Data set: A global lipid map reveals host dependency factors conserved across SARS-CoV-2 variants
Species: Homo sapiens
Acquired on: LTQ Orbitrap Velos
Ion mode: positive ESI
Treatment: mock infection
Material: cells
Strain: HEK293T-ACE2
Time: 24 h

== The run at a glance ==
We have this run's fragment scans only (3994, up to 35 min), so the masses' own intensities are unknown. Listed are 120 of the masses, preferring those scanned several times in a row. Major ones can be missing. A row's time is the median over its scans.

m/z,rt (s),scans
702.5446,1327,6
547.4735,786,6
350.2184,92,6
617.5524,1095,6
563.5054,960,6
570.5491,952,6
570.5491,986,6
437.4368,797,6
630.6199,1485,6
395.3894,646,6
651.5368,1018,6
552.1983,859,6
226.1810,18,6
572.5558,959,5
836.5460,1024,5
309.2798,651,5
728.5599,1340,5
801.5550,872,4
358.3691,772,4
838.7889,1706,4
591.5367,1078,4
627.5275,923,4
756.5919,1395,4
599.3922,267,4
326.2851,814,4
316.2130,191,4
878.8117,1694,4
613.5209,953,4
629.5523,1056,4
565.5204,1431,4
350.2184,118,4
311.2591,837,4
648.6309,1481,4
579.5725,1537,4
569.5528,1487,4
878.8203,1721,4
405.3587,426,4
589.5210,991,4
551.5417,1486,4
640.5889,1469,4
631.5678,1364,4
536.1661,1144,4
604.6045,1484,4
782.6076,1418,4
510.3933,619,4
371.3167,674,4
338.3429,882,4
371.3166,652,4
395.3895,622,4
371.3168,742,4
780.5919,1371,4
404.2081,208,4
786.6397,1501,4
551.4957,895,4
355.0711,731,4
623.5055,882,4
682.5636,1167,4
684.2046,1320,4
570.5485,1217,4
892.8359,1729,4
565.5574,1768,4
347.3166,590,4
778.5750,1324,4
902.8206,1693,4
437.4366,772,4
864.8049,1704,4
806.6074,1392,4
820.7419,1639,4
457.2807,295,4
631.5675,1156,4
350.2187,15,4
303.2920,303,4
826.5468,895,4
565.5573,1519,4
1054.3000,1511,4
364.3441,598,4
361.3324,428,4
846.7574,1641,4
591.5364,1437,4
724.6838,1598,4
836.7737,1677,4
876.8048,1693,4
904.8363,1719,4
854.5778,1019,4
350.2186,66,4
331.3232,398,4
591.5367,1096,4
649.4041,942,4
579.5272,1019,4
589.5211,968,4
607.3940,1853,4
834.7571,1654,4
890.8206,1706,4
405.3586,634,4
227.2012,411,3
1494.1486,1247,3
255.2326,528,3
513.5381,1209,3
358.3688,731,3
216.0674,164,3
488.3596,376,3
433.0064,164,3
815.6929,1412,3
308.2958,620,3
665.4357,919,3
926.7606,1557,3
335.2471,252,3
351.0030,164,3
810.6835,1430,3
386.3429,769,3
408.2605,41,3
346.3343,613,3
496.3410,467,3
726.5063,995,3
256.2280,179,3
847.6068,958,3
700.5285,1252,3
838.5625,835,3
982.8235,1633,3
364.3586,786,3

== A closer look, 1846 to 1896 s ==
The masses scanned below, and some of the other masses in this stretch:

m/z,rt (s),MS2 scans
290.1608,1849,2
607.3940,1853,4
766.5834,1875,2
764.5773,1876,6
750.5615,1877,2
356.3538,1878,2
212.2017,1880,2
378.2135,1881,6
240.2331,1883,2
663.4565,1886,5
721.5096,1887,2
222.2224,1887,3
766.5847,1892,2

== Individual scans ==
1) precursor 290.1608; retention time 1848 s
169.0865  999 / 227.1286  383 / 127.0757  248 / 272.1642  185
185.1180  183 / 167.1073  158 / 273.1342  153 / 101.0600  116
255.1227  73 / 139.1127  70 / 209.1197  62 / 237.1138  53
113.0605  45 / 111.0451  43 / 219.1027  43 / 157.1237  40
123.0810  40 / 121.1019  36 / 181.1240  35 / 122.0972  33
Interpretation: Composition C13H24NO6+; not identified further.
Annotated peaks: 101.0600 C5H9O2+ (loss of C8H15NO4); 111.0451 C6H7O2+ (loss of C7H17NO4); 113.0605 C6H9O2+ (loss of C7H15NO4); 127.0757 C7H11O2+ (loss of C6H13NO4); 139.1127 C9H15O+ (loss of C4H9NO5); 167.1073 C10H15O2+ (loss of C3H9NO4); 169.0865 C9H13O3+ (loss of C4H11NO3); 185.1180 C10H17O3+ (loss of C3H7NO3); 219.1027 C13H15O3+; 227.1286 C12H19O4+ (loss of CH5NO2); 237.1138 C13H17O4+ (loss of 2 H2O + NH3); 255.1227 C13H19O5+ (loss of H2O + NH3); 273.1342 C13H21O6+ (loss of NH3)

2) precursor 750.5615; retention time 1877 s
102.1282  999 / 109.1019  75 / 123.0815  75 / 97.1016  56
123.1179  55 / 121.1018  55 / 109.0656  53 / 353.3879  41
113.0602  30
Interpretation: Fragments with one fitting formula: 123.1179 C9H15+, 123.0815 C8H11O+, 121.1018 C9H13+, 109.1019 C8H13+, 109.0656 C7H9O+, 102.1282 C6H16N+, 97.1016 C7H13+.

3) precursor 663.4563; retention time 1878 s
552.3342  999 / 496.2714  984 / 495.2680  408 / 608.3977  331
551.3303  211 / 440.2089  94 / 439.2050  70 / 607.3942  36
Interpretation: Likely Tris(2,4-di-tert-butylphenyl)phosphate, CC(C)(C)c1ccc(OP(=O)(Oc2ccc(C(C)(C)C)cc2C(C)(C)C)Oc2ccc(C(C)(C)C)cc2C(C)(C)C)c(C(C)(C)C)c1 (C42H63O4P, [M+H]+).

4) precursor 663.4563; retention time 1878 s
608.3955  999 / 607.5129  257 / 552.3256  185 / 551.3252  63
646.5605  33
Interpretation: Composition C42H64O4P+; not identified further. This scan alone may not settle the call.

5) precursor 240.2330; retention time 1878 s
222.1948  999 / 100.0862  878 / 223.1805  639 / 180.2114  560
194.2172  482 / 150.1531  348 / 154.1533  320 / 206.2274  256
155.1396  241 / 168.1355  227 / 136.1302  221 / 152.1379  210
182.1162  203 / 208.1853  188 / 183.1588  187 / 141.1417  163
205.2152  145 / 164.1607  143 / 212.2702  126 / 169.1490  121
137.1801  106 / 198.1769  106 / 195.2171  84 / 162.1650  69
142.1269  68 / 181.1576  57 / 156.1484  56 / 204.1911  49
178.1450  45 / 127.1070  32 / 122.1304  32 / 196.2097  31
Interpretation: Ion formula probably C15H30NO+. Much of the strong signal is not assigned to this ion.

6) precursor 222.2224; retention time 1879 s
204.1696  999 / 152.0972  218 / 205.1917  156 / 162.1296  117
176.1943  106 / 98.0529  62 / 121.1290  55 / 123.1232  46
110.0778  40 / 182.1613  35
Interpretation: Ion formula probably C15H28N+. Much of the strong signal is not assigned to this ion.

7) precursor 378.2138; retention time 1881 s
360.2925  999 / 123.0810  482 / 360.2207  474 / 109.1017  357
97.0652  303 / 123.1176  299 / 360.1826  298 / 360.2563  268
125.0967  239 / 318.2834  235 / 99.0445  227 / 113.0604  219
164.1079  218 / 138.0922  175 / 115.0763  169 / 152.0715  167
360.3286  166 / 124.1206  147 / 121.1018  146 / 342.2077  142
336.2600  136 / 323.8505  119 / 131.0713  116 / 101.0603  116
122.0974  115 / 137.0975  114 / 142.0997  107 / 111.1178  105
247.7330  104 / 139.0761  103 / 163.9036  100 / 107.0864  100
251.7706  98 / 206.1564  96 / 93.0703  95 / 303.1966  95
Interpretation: Fragments with one fitting formula: 164.1079 C10H14NO+, 152.0715 C8H10NO2+, 138.0922 C8H12NO+, 131.0713 C6H11O3+, 125.0967 C8H13O+, 123.1176 C9H15+, 123.0810 C8H11O+, 122.0974 C8H12N+, 121.1018 C9H13+, 115.0763 C6H11O2+, 113.0604 C6H9O2+, 111.1178 C8H15+, 109.1017 C8H13+, 107.0864 C8H11+, 101.0603 C5H9O2+, 99.0445 C5H7O2+, 97.0652 C6H9O+, 93.0703 C7H9+.

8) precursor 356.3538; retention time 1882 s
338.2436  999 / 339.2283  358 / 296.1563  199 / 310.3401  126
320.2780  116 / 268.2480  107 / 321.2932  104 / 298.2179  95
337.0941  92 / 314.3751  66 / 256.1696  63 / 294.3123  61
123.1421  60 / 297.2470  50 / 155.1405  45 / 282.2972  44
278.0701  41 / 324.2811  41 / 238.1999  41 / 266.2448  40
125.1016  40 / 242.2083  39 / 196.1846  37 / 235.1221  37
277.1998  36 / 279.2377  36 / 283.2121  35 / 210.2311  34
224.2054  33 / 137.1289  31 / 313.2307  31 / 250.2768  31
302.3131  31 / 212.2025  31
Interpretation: Ion formula probably C22H46NO2+. Much of the strong signal is not assigned to this ion.

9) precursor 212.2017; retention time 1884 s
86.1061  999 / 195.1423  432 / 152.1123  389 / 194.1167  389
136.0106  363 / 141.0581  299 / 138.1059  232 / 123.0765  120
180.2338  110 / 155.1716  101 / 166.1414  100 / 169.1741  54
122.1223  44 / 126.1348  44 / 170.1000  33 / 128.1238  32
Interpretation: Ion formula probably C13H26NO+. Much of the strong signal is not assigned to this ion.

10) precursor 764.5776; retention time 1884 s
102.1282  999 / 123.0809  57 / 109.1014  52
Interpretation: Fragments with one fitting formula: 123.0809 C8H11O+, 109.1014 C8H13+, 102.1282 C6H16N+.

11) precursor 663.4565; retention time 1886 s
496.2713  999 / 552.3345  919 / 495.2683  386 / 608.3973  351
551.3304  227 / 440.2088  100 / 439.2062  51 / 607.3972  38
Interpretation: Likely Tris(2,4-di-tert-butylphenyl)phosphate, CC(C)(C)c1ccc(OP(=O)(Oc2ccc(C(C)(C)C)cc2C(C)(C)C)Oc2ccc(C(C)(C)C)cc2C(C)(C)C)c(C(C)(C)C)c1 (C42H63O4P, [M+H]+).

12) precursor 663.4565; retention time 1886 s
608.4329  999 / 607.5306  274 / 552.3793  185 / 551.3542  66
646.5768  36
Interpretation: Composition C42H64O4P+; not identified further. This scan alone may not settle the call.

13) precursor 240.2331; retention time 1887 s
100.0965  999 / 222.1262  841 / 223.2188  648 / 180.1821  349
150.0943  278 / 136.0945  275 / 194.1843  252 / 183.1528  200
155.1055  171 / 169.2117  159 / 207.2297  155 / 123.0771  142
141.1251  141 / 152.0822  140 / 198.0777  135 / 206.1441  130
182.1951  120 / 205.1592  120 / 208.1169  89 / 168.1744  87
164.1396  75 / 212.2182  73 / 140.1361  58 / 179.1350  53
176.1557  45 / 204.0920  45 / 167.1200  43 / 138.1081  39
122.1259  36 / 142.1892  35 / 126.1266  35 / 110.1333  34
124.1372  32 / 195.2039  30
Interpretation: Ion formula probably C15H30NO+. This scan alone may not settle the call. Much of the strong signal is not assigned to this ion.

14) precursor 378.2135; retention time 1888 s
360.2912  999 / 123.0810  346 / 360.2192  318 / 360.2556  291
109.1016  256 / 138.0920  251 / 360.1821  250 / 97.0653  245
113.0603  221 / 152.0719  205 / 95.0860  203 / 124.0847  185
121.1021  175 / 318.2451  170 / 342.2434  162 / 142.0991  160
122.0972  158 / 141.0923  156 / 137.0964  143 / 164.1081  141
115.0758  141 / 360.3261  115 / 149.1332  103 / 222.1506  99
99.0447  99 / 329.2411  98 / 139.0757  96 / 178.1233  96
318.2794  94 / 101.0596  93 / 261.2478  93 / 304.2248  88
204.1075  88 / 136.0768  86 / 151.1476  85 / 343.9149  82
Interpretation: Fragments with one fitting formula: 164.1081 C10H14NO+, 152.0719 C8H10NO2+, 149.1332 C11H17+, 141.0923 C8H13O2+, 138.0920 C8H12NO+, 136.0768 C8H10NO+, 123.0810 C8H11O+, 122.0972 C8H12N+, 121.1021 C9H13+, 115.0758 C6H11O2+, 113.0603 C6H9O2+, 109.1016 C8H13+, 99.0447 C5H7O2+, 97.0653 C6H9O+, 95.0860 C7H11+.

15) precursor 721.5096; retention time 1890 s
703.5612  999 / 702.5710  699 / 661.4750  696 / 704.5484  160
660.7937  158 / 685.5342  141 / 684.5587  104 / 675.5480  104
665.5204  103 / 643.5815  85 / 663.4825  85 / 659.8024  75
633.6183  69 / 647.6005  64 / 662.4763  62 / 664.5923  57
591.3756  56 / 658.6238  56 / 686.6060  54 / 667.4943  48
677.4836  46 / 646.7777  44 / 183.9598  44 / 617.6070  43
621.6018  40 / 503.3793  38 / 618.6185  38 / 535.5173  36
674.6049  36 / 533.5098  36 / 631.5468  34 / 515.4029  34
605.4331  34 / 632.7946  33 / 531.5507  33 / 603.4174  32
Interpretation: Ion formula probably C45H70ClN2O3+. Much of the strong signal is not assigned to this ion.

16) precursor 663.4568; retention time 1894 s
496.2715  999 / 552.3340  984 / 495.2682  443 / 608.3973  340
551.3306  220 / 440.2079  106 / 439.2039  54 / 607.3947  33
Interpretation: Likely Tris(2,4-di-tert-butylphenyl)phosphate, CC(C)(C)c1ccc(OP(=O)(Oc2ccc(C(C)(C)C)cc2C(C)(C)C)Oc2ccc(C(C)(C)C)cc2C(C)(C)C)c(C(C)(C)C)c1 (C42H63O4P, [M+H]+).

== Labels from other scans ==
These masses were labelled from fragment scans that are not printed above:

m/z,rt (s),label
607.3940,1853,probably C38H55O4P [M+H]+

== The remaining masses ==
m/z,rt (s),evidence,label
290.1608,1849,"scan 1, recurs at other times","C13H24NO6+ (perhaps background, or a peak's tail)"
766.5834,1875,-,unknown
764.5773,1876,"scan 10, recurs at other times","unknown (perhaps background, or a peak's tail)"
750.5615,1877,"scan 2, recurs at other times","unknown (perhaps background, or a peak's tail)"
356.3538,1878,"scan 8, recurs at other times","tentatively C22H46NO2+ (the spectrum may be mixed) (perhaps background, or a peak's tail)"
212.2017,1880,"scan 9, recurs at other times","tentatively C13H26NO+ (the spectrum may be mixed) (perhaps background, or a peak's tail)"
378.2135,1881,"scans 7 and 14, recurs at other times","unknown (perhaps background, or a peak's tail)"
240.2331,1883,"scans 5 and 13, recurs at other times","tentatively C15H30NO+ (the spectrum may be mixed) (perhaps background, or a peak's tail)"
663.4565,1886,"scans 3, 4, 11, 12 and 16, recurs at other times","likely Tris(2,4-di-tert-butylphenyl)phosphate, C42H63O4P [M+H]+, usually a lab contaminant (perhaps background, or a peak's tail)"
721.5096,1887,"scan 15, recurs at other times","tentatively C45H70ClN2O3+ (the spectrum may be mixed) (perhaps background, or a peak's tail)"
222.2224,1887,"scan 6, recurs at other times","tentatively C15H28N+ (the spectrum may be mixed) (perhaps background, or a peak's tail)"
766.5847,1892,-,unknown